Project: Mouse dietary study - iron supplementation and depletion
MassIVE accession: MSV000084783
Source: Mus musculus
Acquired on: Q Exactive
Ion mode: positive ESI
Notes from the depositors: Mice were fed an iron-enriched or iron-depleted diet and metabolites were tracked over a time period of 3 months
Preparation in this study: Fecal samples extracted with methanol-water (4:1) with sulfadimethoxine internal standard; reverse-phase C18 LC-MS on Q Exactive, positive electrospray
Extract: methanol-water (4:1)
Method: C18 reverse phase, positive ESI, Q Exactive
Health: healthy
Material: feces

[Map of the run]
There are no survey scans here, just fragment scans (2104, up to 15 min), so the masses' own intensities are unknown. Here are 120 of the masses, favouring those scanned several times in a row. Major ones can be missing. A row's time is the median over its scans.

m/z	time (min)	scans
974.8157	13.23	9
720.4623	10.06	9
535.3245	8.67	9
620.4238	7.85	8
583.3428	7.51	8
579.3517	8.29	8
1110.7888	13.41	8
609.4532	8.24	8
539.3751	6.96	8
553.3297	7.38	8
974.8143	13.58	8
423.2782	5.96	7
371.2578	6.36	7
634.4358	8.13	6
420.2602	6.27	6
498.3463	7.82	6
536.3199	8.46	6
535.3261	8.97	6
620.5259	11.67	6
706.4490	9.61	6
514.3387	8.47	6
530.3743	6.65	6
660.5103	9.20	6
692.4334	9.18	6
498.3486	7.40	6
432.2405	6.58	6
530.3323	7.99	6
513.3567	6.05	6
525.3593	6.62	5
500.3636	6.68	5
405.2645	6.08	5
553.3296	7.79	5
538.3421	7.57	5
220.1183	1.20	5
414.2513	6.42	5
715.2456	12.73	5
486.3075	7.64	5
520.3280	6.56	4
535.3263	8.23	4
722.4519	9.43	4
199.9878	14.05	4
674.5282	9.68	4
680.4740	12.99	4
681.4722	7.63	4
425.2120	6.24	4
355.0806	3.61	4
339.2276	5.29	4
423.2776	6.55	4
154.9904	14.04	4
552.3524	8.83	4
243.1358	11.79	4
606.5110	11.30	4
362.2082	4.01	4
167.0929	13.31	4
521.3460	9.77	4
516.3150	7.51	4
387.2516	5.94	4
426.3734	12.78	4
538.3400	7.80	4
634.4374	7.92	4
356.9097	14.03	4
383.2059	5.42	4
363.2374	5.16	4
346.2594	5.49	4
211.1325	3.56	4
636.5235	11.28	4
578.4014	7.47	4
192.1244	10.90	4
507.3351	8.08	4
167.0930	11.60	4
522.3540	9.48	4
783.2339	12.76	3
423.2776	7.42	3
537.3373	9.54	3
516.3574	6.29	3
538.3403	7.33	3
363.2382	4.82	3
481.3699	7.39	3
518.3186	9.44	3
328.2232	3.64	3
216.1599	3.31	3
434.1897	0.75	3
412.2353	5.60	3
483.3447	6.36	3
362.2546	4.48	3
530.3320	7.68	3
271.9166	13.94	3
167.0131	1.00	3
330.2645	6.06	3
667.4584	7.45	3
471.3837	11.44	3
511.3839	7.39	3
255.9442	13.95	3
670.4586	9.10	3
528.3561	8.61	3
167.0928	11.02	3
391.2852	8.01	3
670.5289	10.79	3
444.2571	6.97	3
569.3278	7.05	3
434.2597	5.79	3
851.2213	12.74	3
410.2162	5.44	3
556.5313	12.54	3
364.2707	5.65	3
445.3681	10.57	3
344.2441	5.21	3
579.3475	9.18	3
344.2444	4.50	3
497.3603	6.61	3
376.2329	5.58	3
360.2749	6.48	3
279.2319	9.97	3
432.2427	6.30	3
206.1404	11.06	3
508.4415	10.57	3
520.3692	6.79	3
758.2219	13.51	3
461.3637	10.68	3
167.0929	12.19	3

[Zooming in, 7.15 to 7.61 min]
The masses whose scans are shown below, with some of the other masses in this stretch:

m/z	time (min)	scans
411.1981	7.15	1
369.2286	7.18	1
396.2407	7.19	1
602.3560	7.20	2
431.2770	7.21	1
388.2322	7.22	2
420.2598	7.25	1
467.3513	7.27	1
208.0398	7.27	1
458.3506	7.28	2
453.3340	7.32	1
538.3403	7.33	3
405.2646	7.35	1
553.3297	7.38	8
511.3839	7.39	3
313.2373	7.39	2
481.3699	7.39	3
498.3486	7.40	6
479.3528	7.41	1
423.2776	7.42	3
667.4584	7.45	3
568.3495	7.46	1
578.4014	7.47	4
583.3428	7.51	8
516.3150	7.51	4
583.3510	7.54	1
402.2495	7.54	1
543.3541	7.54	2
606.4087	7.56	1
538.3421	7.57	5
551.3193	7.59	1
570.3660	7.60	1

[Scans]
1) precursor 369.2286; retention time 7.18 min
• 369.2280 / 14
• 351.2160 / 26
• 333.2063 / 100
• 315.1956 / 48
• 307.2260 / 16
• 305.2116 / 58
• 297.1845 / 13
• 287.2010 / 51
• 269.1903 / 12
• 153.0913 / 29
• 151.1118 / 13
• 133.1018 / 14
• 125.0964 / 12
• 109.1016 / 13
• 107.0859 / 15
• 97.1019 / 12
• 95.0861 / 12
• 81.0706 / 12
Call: Likely formula C20H32O6 ([M+H]+, ion C20H33O6+).
Assigned peaks: 369.2280 C20H33O6+ (precursor); 333.2063 C20H29O4+ (loss of 2 H2O); 315.1956 C20H27O3+ (loss of 3 H2O); 305.2116 C19H29O3+ (loss of CH2O2 + H2O); 297.1845 C20H25O2+; 287.2010 C19H27O2+; 269.1903 C19H25O+; 153.0913 C9H13O2+; 151.1118 C10H15O+; 133.1018 C10H13+; 125.0964 C8H13O+; 109.1016 C8H13+; 107.0859 C8H11+; 97.1019 C7H13+; 95.0861 C7H11+; 81.0706 C6H9+

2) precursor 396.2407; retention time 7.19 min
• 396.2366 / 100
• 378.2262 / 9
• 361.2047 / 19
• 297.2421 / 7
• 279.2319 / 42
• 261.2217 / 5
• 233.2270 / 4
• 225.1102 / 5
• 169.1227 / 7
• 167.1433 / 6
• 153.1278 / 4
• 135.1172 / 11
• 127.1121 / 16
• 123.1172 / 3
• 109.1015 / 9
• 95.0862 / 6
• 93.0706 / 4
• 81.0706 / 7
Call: Mass differences fit H2O + NH3 to 361.2047. Fragments with one fitting formula: 135.1172 C10H15+, 123.1172 C9H15+, 109.1015 C8H13+, 95.0862 C7H11+, 93.0706 C7H9+, 81.0706 C6H9+. No formula scored well. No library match.

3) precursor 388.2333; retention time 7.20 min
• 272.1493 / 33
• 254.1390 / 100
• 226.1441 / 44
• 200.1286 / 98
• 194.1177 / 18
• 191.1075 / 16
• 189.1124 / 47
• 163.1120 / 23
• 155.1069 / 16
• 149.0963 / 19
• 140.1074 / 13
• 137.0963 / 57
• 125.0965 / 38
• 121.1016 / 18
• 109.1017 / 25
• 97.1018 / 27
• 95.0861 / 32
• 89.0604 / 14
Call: Ion formula probably C19H34NO7+. Another ion of the same compound would help confirm this.
Assigned peaks: 272.1493 C13H22NO5+; 254.1390 C13H20NO4+; 226.1441 C12H20NO3+; 200.1286 C10H18NO3+; 194.1177 C11H16NO2+; 191.1075 C12H15O2+; 189.1124 C9H17O4+; 163.1120 C11H15O+; 155.1069 C9H15O2+; 149.0963 C10H13O+; 140.1074 C8H14NO+; 137.0963 C9H13O+; 125.0965 C8H13O+; 121.1016 C9H13+; 109.1017 C8H13+; 97.1018 C7H13+; 95.0861 C7H11+; 89.0604 C4H9O2+

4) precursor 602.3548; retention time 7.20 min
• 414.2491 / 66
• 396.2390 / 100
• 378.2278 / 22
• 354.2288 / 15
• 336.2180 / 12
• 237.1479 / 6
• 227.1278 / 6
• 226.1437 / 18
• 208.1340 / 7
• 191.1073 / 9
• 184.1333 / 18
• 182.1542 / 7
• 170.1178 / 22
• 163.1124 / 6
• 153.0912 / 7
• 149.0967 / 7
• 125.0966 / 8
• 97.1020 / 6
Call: Ion formula probably C30H52NO11+.
Assigned peaks: 414.2491 C21H36NO7+; 396.2390 C21H34NO6+; 378.2278 C21H32NO5+; 354.2288 C19H32NO5+; 336.2180 C19H30NO4+; 227.1278 C12H19O4+; 226.1437 C12H20NO3+; 208.1340 C12H18NO2+; 191.1073 C12H15O2+; 184.1333 C10H18NO2+; 182.1542 C11H20NO+; 170.1178 C9H16NO2+; 163.1124 C11H15O+; 153.0912 C9H13O2+; 149.0967 C10H13O+; 125.0966 C8H13O+; 97.1020 C7H13+

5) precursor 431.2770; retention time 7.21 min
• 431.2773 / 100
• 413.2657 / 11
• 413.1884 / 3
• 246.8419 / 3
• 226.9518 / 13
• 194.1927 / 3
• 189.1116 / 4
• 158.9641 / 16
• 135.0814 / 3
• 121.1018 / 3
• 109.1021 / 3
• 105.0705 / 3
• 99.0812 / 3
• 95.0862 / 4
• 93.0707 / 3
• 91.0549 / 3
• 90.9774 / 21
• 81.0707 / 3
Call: Fragments with one fitting formula: 135.0814 C9H11O+, 121.1018 C9H13+, 109.1021 C8H13+, 105.0705 C8H9+, 99.0812 C6H11O+, 95.0862 C7H11+, 93.0707 C7H9+, 91.0549 C7H7+, 81.0707 C6H9+. No formula scored well. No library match.

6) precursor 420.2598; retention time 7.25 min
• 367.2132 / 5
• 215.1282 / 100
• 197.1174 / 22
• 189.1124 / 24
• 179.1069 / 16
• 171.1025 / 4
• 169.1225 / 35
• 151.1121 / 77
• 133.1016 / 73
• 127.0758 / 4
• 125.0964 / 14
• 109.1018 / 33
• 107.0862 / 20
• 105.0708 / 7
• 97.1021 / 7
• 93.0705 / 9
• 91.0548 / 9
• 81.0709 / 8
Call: Likely formula C20H34O8 ([M+NH4]+, ion C20H38NO8+).
Assigned peaks: 367.2132 C20H31O6+ (loss of 2 H2O + NH3); 215.1282 C11H19O4+; 197.1174 C11H17O3+; 189.1124 C9H17O4+; 179.1069 C11H15O2+; 171.1025 C9H15O3+; 169.1225 C10H17O2+; 151.1121 C10H15O+; 133.1016 C10H13+; 127.0758 C7H11O2+; 125.0964 C8H13O+; 109.1018 C8H13+; 107.0862 C8H11+; 105.0708 C8H9+; 97.1021 C7H13+; 93.0705 C7H9+; 91.0548 C7H7+; 81.0709 C6H9+

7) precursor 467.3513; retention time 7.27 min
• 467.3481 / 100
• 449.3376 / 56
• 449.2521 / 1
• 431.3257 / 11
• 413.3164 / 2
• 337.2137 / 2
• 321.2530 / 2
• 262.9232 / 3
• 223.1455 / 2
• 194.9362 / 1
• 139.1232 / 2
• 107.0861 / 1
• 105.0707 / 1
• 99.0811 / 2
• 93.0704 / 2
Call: Ion formula probably C26H47N2O5+.
Assigned peaks: 467.3481 C26H47N2O5+ (precursor); 449.3376 C26H45N2O4+ (loss of H2O); 413.3164 C26H41N2O2+ (loss of 3 H2O)

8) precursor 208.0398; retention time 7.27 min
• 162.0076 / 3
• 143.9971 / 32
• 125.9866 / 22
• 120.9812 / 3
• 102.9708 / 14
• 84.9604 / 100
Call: Likely calcium adduct ion: CaC7H10N3O2+.

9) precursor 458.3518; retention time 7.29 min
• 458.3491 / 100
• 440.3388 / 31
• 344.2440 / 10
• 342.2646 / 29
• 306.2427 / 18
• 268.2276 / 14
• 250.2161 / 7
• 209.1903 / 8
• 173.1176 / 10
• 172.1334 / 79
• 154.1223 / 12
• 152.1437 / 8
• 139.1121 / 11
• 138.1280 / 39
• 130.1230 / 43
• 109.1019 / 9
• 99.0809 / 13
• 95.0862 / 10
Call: Fragments with one fitting formula: 152.1437 C10H18N+, 138.1280 C9H16N+, 109.1019 C8H13+, 99.0809 C6H11O+, 95.0862 C7H11+. No formula scored well. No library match.

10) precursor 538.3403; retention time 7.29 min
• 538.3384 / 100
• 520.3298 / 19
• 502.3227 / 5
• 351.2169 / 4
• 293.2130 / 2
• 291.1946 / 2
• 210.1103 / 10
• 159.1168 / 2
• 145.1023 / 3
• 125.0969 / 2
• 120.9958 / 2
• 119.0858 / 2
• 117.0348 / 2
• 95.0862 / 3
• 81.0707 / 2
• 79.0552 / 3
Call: Mass differences fit H2O to 520.3298. Fragments with one fitting formula: 159.1168 C12H15+, 145.1023 C11H13+, 125.0969 C8H13O+, 119.0858 C9H11+, 95.0862 C7H11+, 81.0707 C6H9+, 79.0552 C6H7+. No formula scored well. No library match.

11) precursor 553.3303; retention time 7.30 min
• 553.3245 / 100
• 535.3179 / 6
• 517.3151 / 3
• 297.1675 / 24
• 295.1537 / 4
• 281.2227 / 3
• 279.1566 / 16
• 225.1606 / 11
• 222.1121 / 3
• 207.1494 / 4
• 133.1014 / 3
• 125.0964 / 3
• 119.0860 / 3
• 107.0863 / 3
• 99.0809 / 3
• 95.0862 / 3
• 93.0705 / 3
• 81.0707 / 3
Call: Fragments with one fitting formula: 133.1014 C10H13+, 119.0860 C9H11+, 107.0863 C8H11+, 99.0809 C6H11O+, 95.0862 C7H11+, 93.0705 C7H9+, 81.0707 C6H9+. No formula scored well. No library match.

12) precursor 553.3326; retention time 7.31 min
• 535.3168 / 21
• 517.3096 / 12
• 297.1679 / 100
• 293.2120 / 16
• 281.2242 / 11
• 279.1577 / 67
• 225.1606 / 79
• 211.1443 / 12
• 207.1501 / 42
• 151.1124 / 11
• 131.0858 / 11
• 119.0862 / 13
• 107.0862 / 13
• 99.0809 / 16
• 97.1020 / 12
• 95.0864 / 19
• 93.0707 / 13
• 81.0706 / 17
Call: Fragments with one fitting formula: 151.1124 C10H15O+, 131.0858 C10H11+, 119.0862 C9H11+, 107.0862 C8H11+, 99.0809 C6H11O+, 97.1020 C7H13+, 95.0864 C7H11+, 93.0707 C7H9+, 81.0706 C6H9+. No formula scored well. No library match.

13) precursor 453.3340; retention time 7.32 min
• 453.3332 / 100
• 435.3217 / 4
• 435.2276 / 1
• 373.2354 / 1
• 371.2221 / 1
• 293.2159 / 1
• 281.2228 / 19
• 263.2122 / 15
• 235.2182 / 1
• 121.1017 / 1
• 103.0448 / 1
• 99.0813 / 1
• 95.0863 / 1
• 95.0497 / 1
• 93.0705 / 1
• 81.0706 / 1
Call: Formula candidates: C25H45N2O5+ 0.85. Top candidate: [M+H]+ of C25H44N2O5. Assuming C25H45N2O5+: assigned product ions: 435.3217 C25H43N2O4+, 281.2228 C16H29N2O2+, 263.2122 C16H27N2O+, 95.0863 C7H11+. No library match.

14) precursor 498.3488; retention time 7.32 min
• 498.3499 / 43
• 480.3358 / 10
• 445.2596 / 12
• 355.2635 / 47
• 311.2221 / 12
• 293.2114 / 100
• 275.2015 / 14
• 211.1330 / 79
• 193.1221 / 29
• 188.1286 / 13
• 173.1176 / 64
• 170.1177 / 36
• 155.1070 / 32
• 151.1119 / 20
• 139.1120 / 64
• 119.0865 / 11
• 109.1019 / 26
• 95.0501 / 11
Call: Fragments with one fitting formula: 119.0865 C9H11+, 109.1019 C8H13+, 95.0501 C6H7O+. No formula scored well. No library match.

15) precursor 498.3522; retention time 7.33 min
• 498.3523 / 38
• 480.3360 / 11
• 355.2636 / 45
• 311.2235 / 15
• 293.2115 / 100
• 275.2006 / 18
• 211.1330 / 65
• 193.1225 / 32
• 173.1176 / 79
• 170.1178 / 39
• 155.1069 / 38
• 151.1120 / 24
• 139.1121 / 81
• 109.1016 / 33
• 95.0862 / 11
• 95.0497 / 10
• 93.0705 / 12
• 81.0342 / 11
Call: Fragments with one fitting formula: 109.1016 C8H13+, 95.0862 C7H11+, 95.0497 C6H7O+, 93.0705 C7H9+, 81.0342 C5H5O+. No formula scored well. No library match.

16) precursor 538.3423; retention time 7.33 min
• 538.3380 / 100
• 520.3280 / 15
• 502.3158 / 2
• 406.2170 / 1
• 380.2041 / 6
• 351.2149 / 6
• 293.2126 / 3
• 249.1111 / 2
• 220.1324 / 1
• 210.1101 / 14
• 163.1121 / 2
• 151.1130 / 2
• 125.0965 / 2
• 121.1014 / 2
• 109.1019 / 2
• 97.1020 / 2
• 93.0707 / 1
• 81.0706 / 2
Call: Fragments with one fitting formula: 151.1130 C10H15O+, 121.1014 C9H13+, 109.1019 C8H13+, 97.1020 C7H13+, 93.0707 C7H9+, 81.0706 C6H9+. No formula scored well. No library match.

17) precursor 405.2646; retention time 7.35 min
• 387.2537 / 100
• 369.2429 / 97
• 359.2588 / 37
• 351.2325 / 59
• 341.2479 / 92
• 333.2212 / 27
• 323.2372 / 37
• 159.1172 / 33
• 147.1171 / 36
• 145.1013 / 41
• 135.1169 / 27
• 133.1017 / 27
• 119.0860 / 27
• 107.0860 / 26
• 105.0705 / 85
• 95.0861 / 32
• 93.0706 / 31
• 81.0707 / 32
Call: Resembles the [M+H]+ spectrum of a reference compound (CC(CCC(=O)O)C1CCC2C3C(=O)C(O)C4CC(O)CCC4(C)C3CCC12C, m/z 407.2792); the precursor differs by -H2. Formula C24H36O5, [M+H]+. The scaffold is a hypothesis.
Assigned peaks: 387.2537 C24H35O4+ (loss of H2O); 369.2429 C24H33O3+ (loss of 2 H2O); 351.2325 C24H31O2+ (loss of 3 H2O); 341.2479 C23H33O2+ (loss of CH2O2 + H2O); 333.2212 C24H29O+; 159.1172 C12H15+; 147.1171 C11H15+; 145.1013 C11H13+; 135.1169 C10H15+; 133.1017 C10H13+; 119.0860 C9H11+; 107.0860 C8H11+; 105.0705 C8H9+; 95.0861 C7H11+; 93.0706 C7H9+; 81.0707 C6H9+

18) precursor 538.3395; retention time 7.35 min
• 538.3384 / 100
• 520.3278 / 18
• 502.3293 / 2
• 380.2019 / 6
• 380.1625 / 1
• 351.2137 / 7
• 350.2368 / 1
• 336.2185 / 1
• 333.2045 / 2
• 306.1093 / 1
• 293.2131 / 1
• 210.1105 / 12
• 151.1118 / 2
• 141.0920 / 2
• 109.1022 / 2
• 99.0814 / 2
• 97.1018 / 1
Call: Fragments with one fitting formula: 141.0920 C8H13O2+, 109.1022 C8H13+, 99.0814 C6H11O+, 97.1018 C7H13+. No formula scored well. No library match.

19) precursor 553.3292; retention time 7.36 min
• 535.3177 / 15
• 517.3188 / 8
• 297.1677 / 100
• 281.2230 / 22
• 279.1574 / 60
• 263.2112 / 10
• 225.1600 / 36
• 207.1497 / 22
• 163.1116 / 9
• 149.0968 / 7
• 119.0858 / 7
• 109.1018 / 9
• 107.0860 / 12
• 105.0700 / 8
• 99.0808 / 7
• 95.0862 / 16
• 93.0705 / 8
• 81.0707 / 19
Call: Fragments with one fitting formula: 149.0968 C10H13O+, 119.0858 C9H11+, 109.1018 C8H13+, 107.0860 C8H11+, 105.0700 C8H9+, 99.0808 C6H11O+, 95.0862 C7H11+, 93.0705 C7H9+, 81.0707 C6H9+. No formula scored well. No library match.

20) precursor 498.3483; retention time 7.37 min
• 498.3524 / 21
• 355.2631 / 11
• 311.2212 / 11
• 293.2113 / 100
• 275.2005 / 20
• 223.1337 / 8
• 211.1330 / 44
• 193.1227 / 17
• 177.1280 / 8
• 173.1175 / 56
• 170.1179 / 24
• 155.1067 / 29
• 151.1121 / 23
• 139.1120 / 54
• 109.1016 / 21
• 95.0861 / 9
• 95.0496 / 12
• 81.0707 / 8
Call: Fragments with one fitting formula: 109.1016 C8H13+, 95.0861 C7H11+, 95.0496 C6H7O+, 81.0707 C6H9+. No formula scored well. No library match.

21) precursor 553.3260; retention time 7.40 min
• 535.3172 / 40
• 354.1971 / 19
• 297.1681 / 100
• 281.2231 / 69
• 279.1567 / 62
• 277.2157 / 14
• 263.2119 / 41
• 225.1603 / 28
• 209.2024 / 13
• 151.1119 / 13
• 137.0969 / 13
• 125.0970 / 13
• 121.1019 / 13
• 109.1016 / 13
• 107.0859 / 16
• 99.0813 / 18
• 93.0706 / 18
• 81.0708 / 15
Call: Mass differences fit H2O to 535.3172. Fragments with one fitting formula: 137.0969 C9H13O+, 125.0970 C8H13O+, 121.1019 C9H13+, 109.1016 C8H13+, 107.0859 C8H11+, 99.0813 C6H11O+, 93.0706 C7H9+, 81.0708 C6H9+. Formula candidates: C30H46N2NaO6+ 0.09. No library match.

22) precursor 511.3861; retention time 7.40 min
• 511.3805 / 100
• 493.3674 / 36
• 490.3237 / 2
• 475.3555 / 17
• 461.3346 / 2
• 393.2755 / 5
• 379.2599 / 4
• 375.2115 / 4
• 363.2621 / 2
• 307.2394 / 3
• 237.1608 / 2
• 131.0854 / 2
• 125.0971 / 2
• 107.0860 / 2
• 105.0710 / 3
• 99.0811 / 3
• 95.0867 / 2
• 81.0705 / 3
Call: Fragments with one fitting formula: 131.0854 C10H11+, 125.0971 C8H13O+, 107.0860 C8H11+, 105.0710 C8H9+, 99.0811 C6H11O+, 95.0867 C7H11+, 81.0705 C6H9+. No formula scored well. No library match.

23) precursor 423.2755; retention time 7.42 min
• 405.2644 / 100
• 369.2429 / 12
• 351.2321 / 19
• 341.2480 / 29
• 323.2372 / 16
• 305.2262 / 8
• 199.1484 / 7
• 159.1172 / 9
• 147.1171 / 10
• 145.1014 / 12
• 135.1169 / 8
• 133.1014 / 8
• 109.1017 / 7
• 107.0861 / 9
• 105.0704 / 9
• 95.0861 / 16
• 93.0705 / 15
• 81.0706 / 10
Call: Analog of 12-Ketolithocholic acid (CC(CCC(=O)O)C1CCC2C3CCC4CC(O)CCC4(C)C3CC(=O)C12C); mass difference +31.9898, +O2. Formula C24H38O6, [M+H]+. Treat the relationship as a lead only.
Assigned peaks: 405.2644 C24H37O5+ (loss of H2O); 369.2429 C24H33O3+ (loss of 3 H2O); 351.2321 C24H31O2+; 341.2480 C23H33O2+; 199.1484 C15H19+; 159.1172 C12H15+; 147.1171 C11H15+; 145.1014 C11H13+; 135.1169 C10H15+; 133.1014 C10H13+; 109.1017 C8H13+; 107.0861 C8H11+; 105.0704 C8H9+; 95.0861 C7H11+; 93.0705 C7H9+; 81.0706 C6H9+

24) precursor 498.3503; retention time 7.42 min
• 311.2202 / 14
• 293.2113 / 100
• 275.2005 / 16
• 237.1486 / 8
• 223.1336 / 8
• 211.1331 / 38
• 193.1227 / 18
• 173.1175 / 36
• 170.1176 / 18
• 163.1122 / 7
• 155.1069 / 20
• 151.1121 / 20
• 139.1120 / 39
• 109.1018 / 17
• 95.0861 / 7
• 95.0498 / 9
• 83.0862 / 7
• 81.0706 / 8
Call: Fragments with one fitting formula: 109.1018 C8H13+, 95.0861 C7H11+, 95.0498 C6H7O+, 83.0862 C6H11+, 81.0706 C6H9+. No formula scored well. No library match.

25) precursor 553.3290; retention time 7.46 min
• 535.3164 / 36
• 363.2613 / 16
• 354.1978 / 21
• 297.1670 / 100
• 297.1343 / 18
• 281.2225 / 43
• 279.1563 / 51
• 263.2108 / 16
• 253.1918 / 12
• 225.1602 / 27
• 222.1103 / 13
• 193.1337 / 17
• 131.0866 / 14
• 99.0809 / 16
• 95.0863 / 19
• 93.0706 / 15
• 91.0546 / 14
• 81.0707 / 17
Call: Fragments with one fitting formula: 131.0866 C10H11+, 99.0809 C6H11O+, 95.0863 C7H11+, 93.0706 C7H9+, 91.0546 C7H7+, 81.0707 C6H9+. No formula scored well. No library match.

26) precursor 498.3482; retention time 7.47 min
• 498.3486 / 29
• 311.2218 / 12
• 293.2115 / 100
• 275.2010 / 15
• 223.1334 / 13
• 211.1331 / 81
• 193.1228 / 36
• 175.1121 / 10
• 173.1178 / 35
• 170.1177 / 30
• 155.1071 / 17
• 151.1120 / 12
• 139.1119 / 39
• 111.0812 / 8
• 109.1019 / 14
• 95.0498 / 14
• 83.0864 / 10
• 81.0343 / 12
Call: Fragments with one fitting formula: 111.0812 C7H11O+, 109.1019 C8H13+, 95.0498 C6H7O+, 83.0864 C6H11+, 81.0343 C5H5O+. No formula scored well. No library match.

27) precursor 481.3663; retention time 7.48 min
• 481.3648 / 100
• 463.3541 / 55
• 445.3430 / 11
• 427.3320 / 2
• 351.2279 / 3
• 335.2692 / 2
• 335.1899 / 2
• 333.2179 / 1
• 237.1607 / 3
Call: Ion formula probably C27H49N2O5+.
Assigned peaks: 481.3648 C27H49N2O5+ (precursor); 463.3541 C27H47N2O4+ (loss of H2O); 445.3430 C27H45N2O3+ (loss of 2 H2O); 351.2279 C19H31N2O4+; 237.1607 C13H21N2O2+

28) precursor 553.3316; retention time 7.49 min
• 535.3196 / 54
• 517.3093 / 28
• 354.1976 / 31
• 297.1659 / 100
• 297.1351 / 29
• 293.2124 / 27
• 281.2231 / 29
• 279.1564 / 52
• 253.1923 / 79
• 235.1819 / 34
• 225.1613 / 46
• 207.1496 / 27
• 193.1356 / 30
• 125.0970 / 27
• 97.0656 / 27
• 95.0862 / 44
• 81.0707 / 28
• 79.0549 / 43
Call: Ion formula probably C29H49N2O6S+.
Assigned peaks: 535.3196 C29H47N2O5S+ (loss of H2O); 517.3093 C29H45N2O4S+ (loss of 2 H2O); 354.1976 C15H32NO6S+; 297.1659 C23H21+; 297.1351 C15H21O6+; 293.2124 C18H29O3+; 281.2231 C16H29N2O2+; 279.1564 C11H23N2O6+; 253.1923 C14H25N2O2+; 235.1819 C14H23N2O+; 225.1613 C12H21N2O2+; 207.1496 C12H19N2O+; 125.0970 C8H13O+; 97.0656 C6H9O+; 95.0862 C7H11+; 81.0707 C6H9+; 79.0549 C6H7+

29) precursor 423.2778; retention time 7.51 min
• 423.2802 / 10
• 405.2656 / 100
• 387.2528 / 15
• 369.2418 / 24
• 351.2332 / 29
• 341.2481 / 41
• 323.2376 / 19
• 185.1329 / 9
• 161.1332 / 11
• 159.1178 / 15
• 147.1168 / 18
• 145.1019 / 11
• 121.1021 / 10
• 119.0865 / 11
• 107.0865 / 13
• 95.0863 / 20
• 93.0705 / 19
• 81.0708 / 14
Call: Fragments with one fitting formula: 161.1332 C12H17+, 159.1178 C12H15+, 147.1168 C11H15+, 145.1019 C11H13+, 121.1021 C9H13+, 119.0865 C9H11+, 107.0865 C8H11+, 95.0863 C7H11+, 93.0705 C7H9+, 81.0708 C6H9+. Formula candidates: C25H35N4O2+ 0.12. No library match.

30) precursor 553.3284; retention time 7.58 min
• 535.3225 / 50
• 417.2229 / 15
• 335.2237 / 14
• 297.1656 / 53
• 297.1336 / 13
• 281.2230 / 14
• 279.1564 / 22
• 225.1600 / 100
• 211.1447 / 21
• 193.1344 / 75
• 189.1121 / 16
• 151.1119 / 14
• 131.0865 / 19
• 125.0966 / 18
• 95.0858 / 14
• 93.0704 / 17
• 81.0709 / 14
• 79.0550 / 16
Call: Fragments with one fitting formula: 131.0865 C10H11+, 125.0966 C8H13O+, 95.0858 C7H11+, 93.0704 C7H9+, 81.0709 C6H9+, 79.0550 C6H7+. No formula scored well. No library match.

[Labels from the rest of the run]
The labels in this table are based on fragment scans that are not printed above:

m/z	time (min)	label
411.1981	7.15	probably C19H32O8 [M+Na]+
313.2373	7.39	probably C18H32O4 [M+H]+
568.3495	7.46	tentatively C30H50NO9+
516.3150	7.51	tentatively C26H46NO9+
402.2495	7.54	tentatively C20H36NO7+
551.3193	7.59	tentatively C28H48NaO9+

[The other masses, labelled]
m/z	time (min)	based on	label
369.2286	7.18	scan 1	probably C20H32O6 [M+H]+
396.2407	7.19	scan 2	unlabelled
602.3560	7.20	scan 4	tentatively C30H52NO11+
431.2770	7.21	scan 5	unlabelled
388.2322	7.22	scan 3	tentatively C19H34NO7+
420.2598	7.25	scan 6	probably C20H34O8 [M+NH4]+
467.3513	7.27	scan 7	tentatively C26H47N2O5+
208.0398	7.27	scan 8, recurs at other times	probably a calcium adduct ion (perhaps background, or a peak's tail)
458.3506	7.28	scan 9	unlabelled
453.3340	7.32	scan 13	unlabelled
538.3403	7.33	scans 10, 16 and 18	unlabelled
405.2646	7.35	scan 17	probably C24H36O5 [M+H]+
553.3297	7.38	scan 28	tentatively C29H49N2O6S+
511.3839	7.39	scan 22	unlabelled
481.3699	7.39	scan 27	tentatively C27H49N2O5+
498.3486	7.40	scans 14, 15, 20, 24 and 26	unlabelled
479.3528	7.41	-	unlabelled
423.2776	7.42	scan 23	probably C24H38O6 [M+H]+
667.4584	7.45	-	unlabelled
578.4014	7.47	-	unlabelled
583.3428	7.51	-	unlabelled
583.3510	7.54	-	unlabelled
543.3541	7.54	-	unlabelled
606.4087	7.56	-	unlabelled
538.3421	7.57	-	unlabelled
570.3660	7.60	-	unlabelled